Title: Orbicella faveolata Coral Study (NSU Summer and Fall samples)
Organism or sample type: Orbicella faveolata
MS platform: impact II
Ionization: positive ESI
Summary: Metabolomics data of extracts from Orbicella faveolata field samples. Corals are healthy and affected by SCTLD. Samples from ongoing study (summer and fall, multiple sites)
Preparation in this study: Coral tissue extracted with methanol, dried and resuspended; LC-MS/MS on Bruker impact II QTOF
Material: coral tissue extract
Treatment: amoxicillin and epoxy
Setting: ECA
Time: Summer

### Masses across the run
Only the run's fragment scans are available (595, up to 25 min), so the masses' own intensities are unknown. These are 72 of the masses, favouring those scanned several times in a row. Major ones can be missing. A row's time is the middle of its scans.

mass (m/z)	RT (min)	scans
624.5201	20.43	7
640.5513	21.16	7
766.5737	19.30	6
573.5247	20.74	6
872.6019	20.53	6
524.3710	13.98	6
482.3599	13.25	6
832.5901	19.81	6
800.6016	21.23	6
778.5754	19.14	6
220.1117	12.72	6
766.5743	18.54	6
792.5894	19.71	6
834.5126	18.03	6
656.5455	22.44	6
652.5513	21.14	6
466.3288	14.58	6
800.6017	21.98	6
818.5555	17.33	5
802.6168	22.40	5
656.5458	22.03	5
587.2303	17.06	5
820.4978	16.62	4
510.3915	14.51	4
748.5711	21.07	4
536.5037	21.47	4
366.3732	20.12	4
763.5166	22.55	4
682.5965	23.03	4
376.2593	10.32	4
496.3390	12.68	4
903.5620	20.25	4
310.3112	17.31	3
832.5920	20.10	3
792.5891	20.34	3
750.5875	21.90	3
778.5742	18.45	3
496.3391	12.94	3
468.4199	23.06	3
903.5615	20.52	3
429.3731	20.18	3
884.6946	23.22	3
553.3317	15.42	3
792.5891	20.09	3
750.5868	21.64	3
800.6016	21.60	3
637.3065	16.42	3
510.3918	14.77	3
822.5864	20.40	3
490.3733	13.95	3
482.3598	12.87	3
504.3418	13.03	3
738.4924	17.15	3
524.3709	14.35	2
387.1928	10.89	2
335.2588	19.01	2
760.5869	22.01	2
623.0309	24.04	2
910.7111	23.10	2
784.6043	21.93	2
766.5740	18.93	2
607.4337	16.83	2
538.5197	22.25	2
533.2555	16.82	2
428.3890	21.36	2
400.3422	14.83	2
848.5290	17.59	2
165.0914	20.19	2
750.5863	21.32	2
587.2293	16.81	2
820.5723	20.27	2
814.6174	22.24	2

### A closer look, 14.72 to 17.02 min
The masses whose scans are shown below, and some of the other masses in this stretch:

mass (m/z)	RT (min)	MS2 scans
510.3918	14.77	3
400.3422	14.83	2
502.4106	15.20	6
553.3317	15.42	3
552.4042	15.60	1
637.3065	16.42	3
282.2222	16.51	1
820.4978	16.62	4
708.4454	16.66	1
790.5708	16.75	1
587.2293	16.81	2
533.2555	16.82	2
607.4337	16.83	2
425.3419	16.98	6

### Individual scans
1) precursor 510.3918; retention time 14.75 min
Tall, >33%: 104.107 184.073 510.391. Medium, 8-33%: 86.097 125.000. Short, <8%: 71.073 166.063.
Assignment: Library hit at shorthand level: LPC O-18:0 | C26H56NO6P | [M+H]+. Branching and the place of the chain on the backbone are not determined.
Peak assignments: 86.097 C5H12N+; 104.107 C5H14NO+; 125.000 C2H6O4P+; 166.063 C5H13NO3P+; 510.391 C26H57NO6P+ precursor

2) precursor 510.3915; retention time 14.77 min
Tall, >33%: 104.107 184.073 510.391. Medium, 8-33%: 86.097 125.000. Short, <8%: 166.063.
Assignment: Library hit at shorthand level: LPC O-18:0 | C26H56NO6P | [M+H]+.
Peak assignments: 86.097 C5H12N+; 104.107 C5H14NO+; 125.000 C2H6O4P+; 166.063 C5H13NO3P+; 510.391 C26H57NO6P+ precursor

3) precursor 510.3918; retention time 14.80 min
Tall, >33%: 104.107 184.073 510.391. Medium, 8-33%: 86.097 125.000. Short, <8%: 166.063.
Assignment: C26H56NO6P, seen as [M+H]+: LPC O-18:0.
Peak assignments: 86.097 C5H12N+; 104.107 C5H14NO+; 125.000 C2H6O4P+; 166.063 C5H13NO3P+; 510.391 C26H57NO6P+ precursor

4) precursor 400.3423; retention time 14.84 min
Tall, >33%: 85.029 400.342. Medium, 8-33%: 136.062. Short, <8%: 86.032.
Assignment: Ion formula C23H46NO4+; adduct and structure open.
Peak assignments: 85.029 C4H5O2+; 400.342 C23H46NO4+ precursor

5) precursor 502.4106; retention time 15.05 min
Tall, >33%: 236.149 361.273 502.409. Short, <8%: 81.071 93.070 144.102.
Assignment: Level 3: LDGTS 18:0 | C28H55NO6 | [M+H]+.
Peak assignments: 81.071 C6H9+; 93.070 C7H9+; 144.102 C7H14NO2+; 236.149 C10H22NO5+; 502.409 C28H56NO6+ precursor

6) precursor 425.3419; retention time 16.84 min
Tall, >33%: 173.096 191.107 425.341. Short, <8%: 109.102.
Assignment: Ion formula C29H45O2+; adduct and structure open. Likely class: Steroids and steroid derivatives.
Peak assignments: 109.102 C8H13+; 173.096 C12H13O+; 191.107 C12H15O2+; 425.341 C29H45O2+ precursor
Chance of each structure for C29H44O2 [M+H]+: CCC(C)=CCCC(C)=CCCC(C)=CCCC1(C)CCc2cc(O)c(C)c(C)c2O1 0.12; CCc1c(O)cc(C)c2c1CCC(C)(CCC=C(C)CCC=C(C)CCC=C(C)C)O2 0.04; other 0.84

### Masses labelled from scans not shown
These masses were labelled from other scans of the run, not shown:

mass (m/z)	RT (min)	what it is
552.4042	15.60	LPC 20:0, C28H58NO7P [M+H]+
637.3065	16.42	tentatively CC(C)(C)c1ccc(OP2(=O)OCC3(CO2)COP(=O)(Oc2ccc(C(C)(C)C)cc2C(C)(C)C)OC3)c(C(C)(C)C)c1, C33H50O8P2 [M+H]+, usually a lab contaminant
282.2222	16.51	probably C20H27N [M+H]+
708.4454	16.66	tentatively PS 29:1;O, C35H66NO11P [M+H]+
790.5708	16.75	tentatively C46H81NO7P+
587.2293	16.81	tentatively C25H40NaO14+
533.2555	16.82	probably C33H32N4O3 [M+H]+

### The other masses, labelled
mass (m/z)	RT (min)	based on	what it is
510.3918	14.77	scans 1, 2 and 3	putatively LPC O-18:0, C26H56NO6P [M+H]+
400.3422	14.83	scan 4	C23H46NO4+
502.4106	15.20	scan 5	LDGTS 18:0, C28H55NO6 [M+H]+
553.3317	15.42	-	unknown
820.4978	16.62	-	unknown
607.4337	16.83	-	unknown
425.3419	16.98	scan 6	C29H45O2+